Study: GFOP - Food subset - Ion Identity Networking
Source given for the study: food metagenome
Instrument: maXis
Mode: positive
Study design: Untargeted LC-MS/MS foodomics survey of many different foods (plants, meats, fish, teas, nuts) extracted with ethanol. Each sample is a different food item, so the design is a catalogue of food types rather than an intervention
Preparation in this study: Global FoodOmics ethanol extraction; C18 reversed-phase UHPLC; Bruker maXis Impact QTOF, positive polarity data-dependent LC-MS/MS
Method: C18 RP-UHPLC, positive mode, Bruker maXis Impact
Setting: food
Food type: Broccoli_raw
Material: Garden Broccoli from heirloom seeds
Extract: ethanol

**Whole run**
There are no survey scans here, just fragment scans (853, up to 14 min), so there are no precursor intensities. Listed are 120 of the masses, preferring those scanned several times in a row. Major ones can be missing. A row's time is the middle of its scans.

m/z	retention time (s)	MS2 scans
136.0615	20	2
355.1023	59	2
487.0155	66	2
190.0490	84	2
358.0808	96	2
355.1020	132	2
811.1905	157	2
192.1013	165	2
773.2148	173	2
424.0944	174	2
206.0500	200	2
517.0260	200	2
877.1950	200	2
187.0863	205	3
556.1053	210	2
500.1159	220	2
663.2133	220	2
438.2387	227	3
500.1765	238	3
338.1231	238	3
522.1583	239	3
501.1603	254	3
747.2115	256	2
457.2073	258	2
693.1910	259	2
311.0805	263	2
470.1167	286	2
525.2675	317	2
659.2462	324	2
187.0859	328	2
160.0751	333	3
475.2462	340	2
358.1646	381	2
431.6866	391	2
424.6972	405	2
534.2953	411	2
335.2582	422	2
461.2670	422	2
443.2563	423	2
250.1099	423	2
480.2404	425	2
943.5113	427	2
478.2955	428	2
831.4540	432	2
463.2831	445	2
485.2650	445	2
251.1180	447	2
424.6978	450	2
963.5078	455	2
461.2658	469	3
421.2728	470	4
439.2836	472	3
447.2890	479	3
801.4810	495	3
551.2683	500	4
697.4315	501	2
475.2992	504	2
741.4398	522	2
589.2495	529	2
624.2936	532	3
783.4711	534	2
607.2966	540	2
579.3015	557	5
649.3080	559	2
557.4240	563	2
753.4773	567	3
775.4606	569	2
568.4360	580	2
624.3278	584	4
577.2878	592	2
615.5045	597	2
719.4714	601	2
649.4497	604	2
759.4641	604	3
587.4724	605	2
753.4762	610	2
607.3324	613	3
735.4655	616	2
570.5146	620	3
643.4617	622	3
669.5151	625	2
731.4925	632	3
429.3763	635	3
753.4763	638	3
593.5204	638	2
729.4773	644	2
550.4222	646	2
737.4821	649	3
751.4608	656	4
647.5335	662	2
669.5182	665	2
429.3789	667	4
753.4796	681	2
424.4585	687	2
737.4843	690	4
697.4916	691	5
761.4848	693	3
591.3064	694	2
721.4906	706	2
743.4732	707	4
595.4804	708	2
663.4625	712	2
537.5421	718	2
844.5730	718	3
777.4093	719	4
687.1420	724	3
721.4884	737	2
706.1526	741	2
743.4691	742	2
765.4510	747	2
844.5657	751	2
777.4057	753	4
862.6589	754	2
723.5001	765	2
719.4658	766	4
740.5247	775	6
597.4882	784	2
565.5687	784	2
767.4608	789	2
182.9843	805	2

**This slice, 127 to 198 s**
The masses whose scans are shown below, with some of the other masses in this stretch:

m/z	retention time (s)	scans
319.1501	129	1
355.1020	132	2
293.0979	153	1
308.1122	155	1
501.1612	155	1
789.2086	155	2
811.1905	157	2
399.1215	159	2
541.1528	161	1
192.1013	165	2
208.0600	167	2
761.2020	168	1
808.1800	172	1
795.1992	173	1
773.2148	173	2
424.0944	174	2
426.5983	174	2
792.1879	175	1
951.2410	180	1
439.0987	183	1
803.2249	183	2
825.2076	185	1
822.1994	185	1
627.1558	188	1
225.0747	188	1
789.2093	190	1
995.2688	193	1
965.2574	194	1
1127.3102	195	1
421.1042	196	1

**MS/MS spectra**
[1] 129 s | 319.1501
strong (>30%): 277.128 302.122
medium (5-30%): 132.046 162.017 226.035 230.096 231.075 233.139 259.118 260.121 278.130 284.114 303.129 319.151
Best ion formula, uncertain: C14H19N6O3+. Estimated probability 0.77.
Peak assignments:
319.151: C14H19N6O3+ (precursor)
302.122: C14H16N5O3+ (NH3 lost)
284.114: C14H14N5O2+ (H2O + NH3 lost)
277.128: C13H17N4O3+ (CH2N2 lost)
259.118: C13H15N4O2+ (CH4N2O lost)
233.139: C12H17N4O+ (C2H2N2O2 lost)
231.075: C12H11N2O3+ (C2H8N4 lost)
132.046: C8H6NO+

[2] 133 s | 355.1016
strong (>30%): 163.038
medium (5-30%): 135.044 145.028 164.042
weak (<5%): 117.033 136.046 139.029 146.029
Neutral formula C16H18O9 ([M+H]+); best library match Chlorogenic Acid, SMILES O=C(C=Cc1ccc(O)c(O)c1)OC1CC(O)(C(=O)O)CC(O)C1O. Could also be Cryptochlorogenic acid (O=C(C=Cc1ccc(O)c(O)c1)OC1C(O)CC(O)(C(=O)O)CC1O).
Peak assignments:
163.038: C9H7O3+
145.028: C9H5O2+
135.044: C8H7O2+
117.033: C8H5O+

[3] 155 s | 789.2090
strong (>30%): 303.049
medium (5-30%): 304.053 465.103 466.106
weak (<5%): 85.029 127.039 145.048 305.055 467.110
The ion is C33H41O22+. Estimated probability 0.99.
Peak assignments:
465.103: C21H21O12+
303.049: C15H11O7+

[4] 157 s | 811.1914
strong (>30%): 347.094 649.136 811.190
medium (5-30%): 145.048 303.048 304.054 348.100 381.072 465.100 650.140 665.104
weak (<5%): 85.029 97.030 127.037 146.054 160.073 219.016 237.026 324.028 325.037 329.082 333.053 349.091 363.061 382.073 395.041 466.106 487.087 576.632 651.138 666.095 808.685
C33H40NaO22+; most likely C33H40O22 as [M+Na]+. No structure assigned. Estimated probability 0.99. Likely class: Flavonoids.
Ranked candidates for C33H40O22 [M+Na]+:
O=c1c(OC2OC(CO)C(O)C(O)C2OC2OC(CO)C(O)C(O)C2O)c(-c2ccc(O)c(O)c2)oc2cc(OC3OC(CO)C(O)C(O)C3O)cc(O)c12 0.10
O=c1c(OC2OC(CO)C(O)C(O)C2O)c(-c2ccc(O)c(O)c2)oc2cc(OC3OC(COC4OC(CO)C(O)C(O)C4O)C(O)C(O)C3O)cc(O)c12 0.04
none of these 0.86
Peak assignments:
811.190: C33H40NaO22+ (precursor)
649.136: C27H30NaO17+
97.030: C5H5O2+

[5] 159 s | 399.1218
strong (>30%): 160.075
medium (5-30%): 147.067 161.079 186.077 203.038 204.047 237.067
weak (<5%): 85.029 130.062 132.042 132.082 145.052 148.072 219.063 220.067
C17H23N2O7S+; most likely C17H22N2O7S as [M+H]+. No structure assigned. Estimated probability 0.97.
Ranked candidates for C17H22N2O7S [M+H]+:
COc1cccc2[nH]cc(CC(=NO)SC3OC(CO)C(O)C(O)C3O)c12 0.49
none of these 0.51
Peak assignments:
204.047: C11H10NOS+
203.038: C8H11O4S+
186.077: C8H12NO4+
160.075: C10H10NO+

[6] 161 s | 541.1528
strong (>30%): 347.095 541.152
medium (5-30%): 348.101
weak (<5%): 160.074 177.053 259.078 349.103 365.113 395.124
C22H30NaO14+; most likely C22H30O14 as [M+Na]+. No structure assigned. Estimated probability 0.98.

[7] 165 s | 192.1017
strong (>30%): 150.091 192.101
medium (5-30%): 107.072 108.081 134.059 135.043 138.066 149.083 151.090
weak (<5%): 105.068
The ion is C11H14NO2+. Estimated probability 1.00.
Peak assignments:
192.101: C11H14NO2+ (precursor)
150.091: C9H12NO+ (C2H2O lost)
135.043: C8H7O2+ (C3H7N lost)
134.059: C8H8NO+ (C3H6O lost)
108.081: C7H10N+ (C4H4O2 lost)
105.068: C8H9+ (C3H5NO2 lost)

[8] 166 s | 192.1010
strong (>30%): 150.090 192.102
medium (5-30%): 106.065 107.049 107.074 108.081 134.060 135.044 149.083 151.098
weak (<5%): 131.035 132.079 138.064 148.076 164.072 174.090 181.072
The ion is C11H14NO2+. Estimated probability 1.00. Likely class: Pyridines and derivatives.
Peak assignments:
192.102: C11H14NO2+ (precursor)
174.090: C11H12NO+ (H2O lost)
164.072: C9H10NO2+ (C2H4 lost)
150.090: C9H12NO+ (C2H2O lost)
148.076: C9H10NO+ (C2H4O lost)
135.044: C8H7O2+ (C3H7N lost)
134.060: C8H8NO+ (C3H6O lost)
108.081: C7H10N+ (C4H4O2 lost)
107.049: C7H7O+ (C4H7NO lost)
106.065: C7H8N+ (C4H6O2 lost)

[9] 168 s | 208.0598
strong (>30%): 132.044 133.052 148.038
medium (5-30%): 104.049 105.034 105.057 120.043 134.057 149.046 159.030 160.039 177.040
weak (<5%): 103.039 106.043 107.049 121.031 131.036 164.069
The ion is C10H10NO4+. Estimated probability 1.00.
Peak assignments:
160.039: C9H6NO2+ (CH4O2 lost)
148.038: C8H6NO2+ (C2H4O2 lost)
132.044: C8H6NO+ (C2H4O3 lost)
120.043: C7H6NO+ (C3H4O3 lost)
105.034: C7H5O+
104.049: C7H6N+

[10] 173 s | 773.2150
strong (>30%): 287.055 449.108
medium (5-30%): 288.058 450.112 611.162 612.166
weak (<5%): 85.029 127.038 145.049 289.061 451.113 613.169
The ion is C33H41O21+. Estimated probability 1.00. Likely class: Flavonoids.
Peak assignments:
611.162: C27H31O16+
449.108: C21H21O11+
287.055: C15H11O6+

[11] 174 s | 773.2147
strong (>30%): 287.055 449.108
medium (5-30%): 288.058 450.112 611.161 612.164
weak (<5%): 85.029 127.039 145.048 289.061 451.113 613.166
The ion is C33H41O21+. Estimated probability 1.00.
Peak assignments:
611.161: C27H31O16+
449.108: C21H21O11+
287.055: C15H11O6+

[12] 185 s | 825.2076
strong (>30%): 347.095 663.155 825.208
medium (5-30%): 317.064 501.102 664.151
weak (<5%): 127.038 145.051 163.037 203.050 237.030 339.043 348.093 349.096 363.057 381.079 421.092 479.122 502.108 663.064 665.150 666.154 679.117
Best ion formula, uncertain: C34H42NaO22+. Estimated probability 0.74.
Peak assignments:
825.208: C34H42NaO22+ (precursor)
163.037: C7H8NaO3+
127.038: C6H7O3+

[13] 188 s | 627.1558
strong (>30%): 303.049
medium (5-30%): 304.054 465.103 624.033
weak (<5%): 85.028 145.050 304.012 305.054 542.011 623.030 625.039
The ion is C27H31O17+. Estimated probability 0.99.
Ranked candidates:
Delphinidin 3,5-diglucoside, OCC1OC(Oc2cc3c(OC4OC(CO)C(O)C(O)C4O)cc(O)cc3[o+]c2-c2cc(O)c(O)c(O)c2)C(O)C(O)C1O as [M]+ 0.18
q-Gal-glu, O=c1c(OC2OC(CO)C(O)C(O)C2O)c(-c2ccc(O)c(O)c2)oc2cc(OC3OC(CO)C(O)C(O)C3O)cc(O)c12 as [M+H]+ 0.08
none of these 0.74
Peak assignments:
465.103: C21H21O12+
303.049: C15H11O7+

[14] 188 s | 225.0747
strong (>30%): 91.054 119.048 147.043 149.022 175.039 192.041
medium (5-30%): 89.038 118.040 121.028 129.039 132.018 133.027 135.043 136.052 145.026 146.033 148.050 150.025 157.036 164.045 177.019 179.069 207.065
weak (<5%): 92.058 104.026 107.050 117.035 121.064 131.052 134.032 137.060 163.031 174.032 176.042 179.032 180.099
C11H12O5, [M+H]+: Sinapic acid or an isomer (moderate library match). C(=O)(O)C=Cc1cc(OC)c(O)c(OC)c1.
Peak assignments:
207.065: C11H11O4+ (H2O lost)
179.069: C10H11O3+ (CH2O2 lost)
177.019: C9H5O4+
175.039: C10H7O3+
149.022: C8H5O3+ (C3H8O2 lost)
147.043: C9H7O2+ (C2H6O3 lost)
135.043: C8H7O2+ (C3H6O3 lost)
133.027: C8H5O2+ (C3H8O3 lost)
121.028: C7H5O2+
119.048: C8H7O+
107.050: C7H7O+
91.054: C7H7+
89.038: C7H5+

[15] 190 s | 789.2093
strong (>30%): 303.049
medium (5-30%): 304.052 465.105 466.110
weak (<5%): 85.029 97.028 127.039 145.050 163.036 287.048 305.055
The ion is C33H41O22+. Estimated probability 0.99.
Peak assignments:
465.105: C21H21O12+
303.049: C15H11O7+
145.050: C6H9O4+

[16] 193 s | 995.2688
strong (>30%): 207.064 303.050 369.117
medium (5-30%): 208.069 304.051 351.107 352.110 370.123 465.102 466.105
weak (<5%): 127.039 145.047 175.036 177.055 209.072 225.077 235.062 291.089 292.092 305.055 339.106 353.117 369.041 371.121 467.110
C44H51O26+; most likely C44H50O26 as [M+H]+. No structure assigned. Estimated probability 0.95.
Ranked candidates for C44H50O26 [M+H]+:
COc1cc(C=CC(=O)OC2C(OC3C(Oc4c(-c5ccc(O)c(O)c5)oc5cc(OC6OC(CO)C(O)C(O)C6O)cc(O)c5c4=O)OC(CO)C(O)C3O)OC(CO)C(O)C2O)cc(OC)c1O 0.13
COc1cc(C=CC(=O)OCC2OC(OC3C(Oc4c(-c5ccc(O)c(O)c5)oc5cc(OC6OC(CO)C(O)C(O)C6O)cc(O)c5c4=O)OC(CO)C(O)C3O)C(O)C(O)C2O)cc(OC)c1O 0.07
COc1cc(C=CC(=O)OC2C(OCC3OC(Oc4cc(O)c5c(=O)c(OC6OC(CO)C(O)C(O)C6O)c(-c6ccc(O)c(O)c6)oc5c4)C(O)C(O)C3O)OC(CO)C(O)C2O)cc(OC)c1O 0.06
COc1cc(C=CC(=O)OCC2OC(OC3C(Oc4c(-c5ccc(O)c(O)c5)oc5cc(O)cc(O)c5c4=O)OC(CO)C(O)C3O)C(OC3OC(CO)C(O)C(O)C3O)C(O)C2O)cc(OC)c1O (in silico) 0.03
none of these 0.71
Peak assignments:
465.102: C21H21O12+
369.117: C17H21O9+
351.107: C17H19O8+
303.050: C15H11O7+
207.064: C11H11O4+

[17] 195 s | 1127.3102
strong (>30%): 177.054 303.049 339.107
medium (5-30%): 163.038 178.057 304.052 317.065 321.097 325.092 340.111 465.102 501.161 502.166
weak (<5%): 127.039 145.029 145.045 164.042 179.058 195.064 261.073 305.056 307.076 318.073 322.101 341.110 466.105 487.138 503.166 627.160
The ion is C49H59O30+. Estimated probability 0.97.
Peak assignments:
465.102: C21H21O12+
339.107: C16H19O8+
325.092: C15H17O8+
321.097: C16H17O7+
317.065: C16H13O7+
303.049: C15H11O7+
177.054: C10H9O3+
163.038: C9H7O3+

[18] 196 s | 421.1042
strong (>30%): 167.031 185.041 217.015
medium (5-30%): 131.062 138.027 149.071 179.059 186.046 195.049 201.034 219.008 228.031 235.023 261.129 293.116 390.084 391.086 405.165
C17H22N2NaO7S+; most likely C17H22N2O7S as [M+Na]+. No structure assigned. Estimated probability 0.80.
Ranked candidates for C17H22N2O7S [M+Na]+:
COn1cc(CC(=NO)SC2OC(CO)C(O)C(O)C2O)c2ccccc21 (in silico) 0.20
none of these 0.80
Peak assignments:
149.071: C8H9N2O+
131.062: C5H11N2S+

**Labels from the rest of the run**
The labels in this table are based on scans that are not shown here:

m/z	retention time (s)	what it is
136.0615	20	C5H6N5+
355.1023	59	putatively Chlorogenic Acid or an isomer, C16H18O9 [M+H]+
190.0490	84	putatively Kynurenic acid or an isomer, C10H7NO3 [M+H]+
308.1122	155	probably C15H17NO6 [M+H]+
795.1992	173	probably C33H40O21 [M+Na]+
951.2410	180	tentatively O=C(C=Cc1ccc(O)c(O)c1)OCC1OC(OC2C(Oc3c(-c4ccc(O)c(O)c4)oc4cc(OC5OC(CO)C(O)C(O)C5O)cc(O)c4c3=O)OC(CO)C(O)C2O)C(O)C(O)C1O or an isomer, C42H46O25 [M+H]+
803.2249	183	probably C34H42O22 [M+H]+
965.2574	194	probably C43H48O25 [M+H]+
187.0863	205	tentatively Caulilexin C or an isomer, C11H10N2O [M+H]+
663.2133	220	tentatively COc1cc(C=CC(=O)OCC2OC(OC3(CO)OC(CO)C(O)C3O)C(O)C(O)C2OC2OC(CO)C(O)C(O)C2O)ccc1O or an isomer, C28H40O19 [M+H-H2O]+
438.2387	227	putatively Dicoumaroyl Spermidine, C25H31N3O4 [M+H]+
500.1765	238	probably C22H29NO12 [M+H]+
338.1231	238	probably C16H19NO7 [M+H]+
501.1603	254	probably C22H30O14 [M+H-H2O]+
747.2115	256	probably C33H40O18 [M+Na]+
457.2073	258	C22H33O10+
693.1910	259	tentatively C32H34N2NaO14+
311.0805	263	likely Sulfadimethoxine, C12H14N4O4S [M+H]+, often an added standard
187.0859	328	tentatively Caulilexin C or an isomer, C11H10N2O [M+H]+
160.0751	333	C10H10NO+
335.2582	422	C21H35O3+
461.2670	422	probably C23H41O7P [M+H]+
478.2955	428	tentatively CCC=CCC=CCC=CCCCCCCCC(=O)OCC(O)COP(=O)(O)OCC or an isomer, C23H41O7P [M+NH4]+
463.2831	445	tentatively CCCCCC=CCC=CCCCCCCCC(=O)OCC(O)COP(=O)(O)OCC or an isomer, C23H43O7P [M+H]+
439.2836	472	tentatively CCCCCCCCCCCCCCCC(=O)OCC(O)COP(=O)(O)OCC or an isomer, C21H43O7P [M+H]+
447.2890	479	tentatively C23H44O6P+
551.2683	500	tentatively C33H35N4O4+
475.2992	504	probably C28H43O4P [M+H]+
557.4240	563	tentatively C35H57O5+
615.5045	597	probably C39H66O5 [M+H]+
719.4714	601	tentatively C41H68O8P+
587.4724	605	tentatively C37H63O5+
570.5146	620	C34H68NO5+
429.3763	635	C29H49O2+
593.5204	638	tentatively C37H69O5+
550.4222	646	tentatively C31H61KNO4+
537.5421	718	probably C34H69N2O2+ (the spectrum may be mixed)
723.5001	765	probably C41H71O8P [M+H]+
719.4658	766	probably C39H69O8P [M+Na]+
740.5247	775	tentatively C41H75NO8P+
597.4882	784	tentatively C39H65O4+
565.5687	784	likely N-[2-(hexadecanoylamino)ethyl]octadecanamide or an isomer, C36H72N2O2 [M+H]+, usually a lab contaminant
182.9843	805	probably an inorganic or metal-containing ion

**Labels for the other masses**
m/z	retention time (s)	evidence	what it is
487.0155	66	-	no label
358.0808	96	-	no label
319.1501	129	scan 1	tentatively C14H19N6O3+
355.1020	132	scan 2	putatively Chlorogenic Acid or an isomer, C16H18O9 [M+H]+
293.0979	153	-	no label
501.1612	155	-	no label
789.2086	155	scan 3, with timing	probably [M+H]+ of the molecule that gives 811.1905 (C33H40O22)
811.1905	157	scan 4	probably C33H40O22 [M+Na]+
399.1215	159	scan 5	probably C17H22N2O7S [M+H]+
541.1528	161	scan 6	probably C22H30O14 [M+Na]+
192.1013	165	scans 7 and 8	C11H14NO2+
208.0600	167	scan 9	C10H10NO4+
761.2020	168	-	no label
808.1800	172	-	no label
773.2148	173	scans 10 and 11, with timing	probably [M+H]+ of the molecule that gives 795.1992 (C33H40O21)
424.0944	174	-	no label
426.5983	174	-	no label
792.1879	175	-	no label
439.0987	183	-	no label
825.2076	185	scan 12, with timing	probably [M+Na]+ of the molecule that gives 803.2249 (C34H42O22)
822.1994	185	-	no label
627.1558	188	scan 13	C27H31O17+
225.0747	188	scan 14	tentatively Sinapic acid or an isomer, C11H12O5 [M+H]+
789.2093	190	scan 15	C33H41O22+
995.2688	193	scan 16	probably C44H50O26 [M+H]+
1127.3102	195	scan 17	C49H59O30+
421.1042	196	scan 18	probably C17H22N2O7S [M+Na]+
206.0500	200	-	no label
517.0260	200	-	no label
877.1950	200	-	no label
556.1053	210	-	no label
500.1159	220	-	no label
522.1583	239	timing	probably [M+Na]+ of the molecule that gives 500.1765 (C22H29NO12)
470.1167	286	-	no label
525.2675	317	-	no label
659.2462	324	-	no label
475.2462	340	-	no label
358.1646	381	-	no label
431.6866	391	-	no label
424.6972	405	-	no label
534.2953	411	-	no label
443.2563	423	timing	probably [M+H-H2O]+ of the molecule that gives 461.2670 (C23H41O7P)
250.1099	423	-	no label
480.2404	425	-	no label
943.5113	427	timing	probably [2M+Na]+ of the molecule that gives 478.2955 (tentatively CCC=CCC=CCC=CCCCCCCCC(=O)OCC(O)COP(=O)(O)OCC or an isomer)
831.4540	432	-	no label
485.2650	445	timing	probably [M+Na]+ of the molecule that gives 463.2831 (tentatively CCCCCC=CCC=CCCCCCCCC(=O)OCC(O)COP(=O)(O)OCC or an isomer)
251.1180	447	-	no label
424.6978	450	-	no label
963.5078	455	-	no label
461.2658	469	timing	probably [M+Na]+ of the molecule that gives 439.2836 (tentatively CCCCCCCCCCCCCCCC(=O)OCC(O)COP(=O)(O)OCC or an isomer)
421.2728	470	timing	probably [M+H-H2O]+ of the molecule that gives 439.2836 (tentatively CCCCCCCCCCCCCCCC(=O)OCC(O)COP(=O)(O)OCC or an isomer)
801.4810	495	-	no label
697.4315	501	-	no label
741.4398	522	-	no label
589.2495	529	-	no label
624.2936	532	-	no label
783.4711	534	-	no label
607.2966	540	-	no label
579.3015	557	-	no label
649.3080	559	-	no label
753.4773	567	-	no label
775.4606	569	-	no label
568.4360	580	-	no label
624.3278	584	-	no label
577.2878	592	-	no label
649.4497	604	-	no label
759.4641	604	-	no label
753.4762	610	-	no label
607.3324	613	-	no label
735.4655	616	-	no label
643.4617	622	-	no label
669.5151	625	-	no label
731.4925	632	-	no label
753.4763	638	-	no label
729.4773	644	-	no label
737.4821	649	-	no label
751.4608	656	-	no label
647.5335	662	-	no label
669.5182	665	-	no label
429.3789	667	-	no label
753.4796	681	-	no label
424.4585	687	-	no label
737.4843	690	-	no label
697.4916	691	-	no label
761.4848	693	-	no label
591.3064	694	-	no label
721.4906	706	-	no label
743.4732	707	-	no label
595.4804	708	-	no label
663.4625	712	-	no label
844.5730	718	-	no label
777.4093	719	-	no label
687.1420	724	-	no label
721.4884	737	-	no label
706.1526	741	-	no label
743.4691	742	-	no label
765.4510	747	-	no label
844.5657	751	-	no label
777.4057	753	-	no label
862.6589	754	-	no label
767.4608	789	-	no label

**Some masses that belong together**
- At 157 s, 2 masses probably come from one molecule, C33H40O22: 811.1905 [M+Na]+ and 789.2086 [M+H]+.
- At 173 s, 2 masses probably come from one molecule, C33H40O21: 795.1992 [M+Na]+ and 773.2148 [M+H]+.
- At 183 s, 2 masses probably come from one molecule, C34H42O22: 803.2249 [M+H]+ and 825.2076 [M+Na]+.
- At 238 s, 2 masses probably come from one molecule, C22H29NO12: 500.1765 [M+H]+ and 522.1583 [M+Na]+.
- At 422 s, 2 masses probably come from one molecule, C23H41O7P: 461.2670 [M+H]+ and 443.2563 [M+H-H2O]+.
- At 428 s, 2 masses probably come from one molecule, tentatively CCC=CCC=CCC=CCCCCCCCC(=O)OCC(O)COP(=O)(O)OCC or an isomer (C23H41O7P): 478.2955 [M+NH4]+ and 943.5113 [2M+Na]+.
- At 445 s, 2 masses probably come from one molecule, tentatively CCCCCC=CCC=CCCCCCCCC(=O)OCC(O)COP(=O)(O)OCC or an isomer (C23H43O7P): 463.2831 [M+H]+ and 485.2650 [M+Na]+.
- At 472 s, 3 masses probably come from one molecule, tentatively CCCCCCCCCCCCCCCC(=O)OCC(O)COP(=O)(O)OCC or an isomer (C21H43O7P): 439.2836 [M+H]+, 461.2658 [M+Na]+ and 421.2728 [M+H-H2O]+.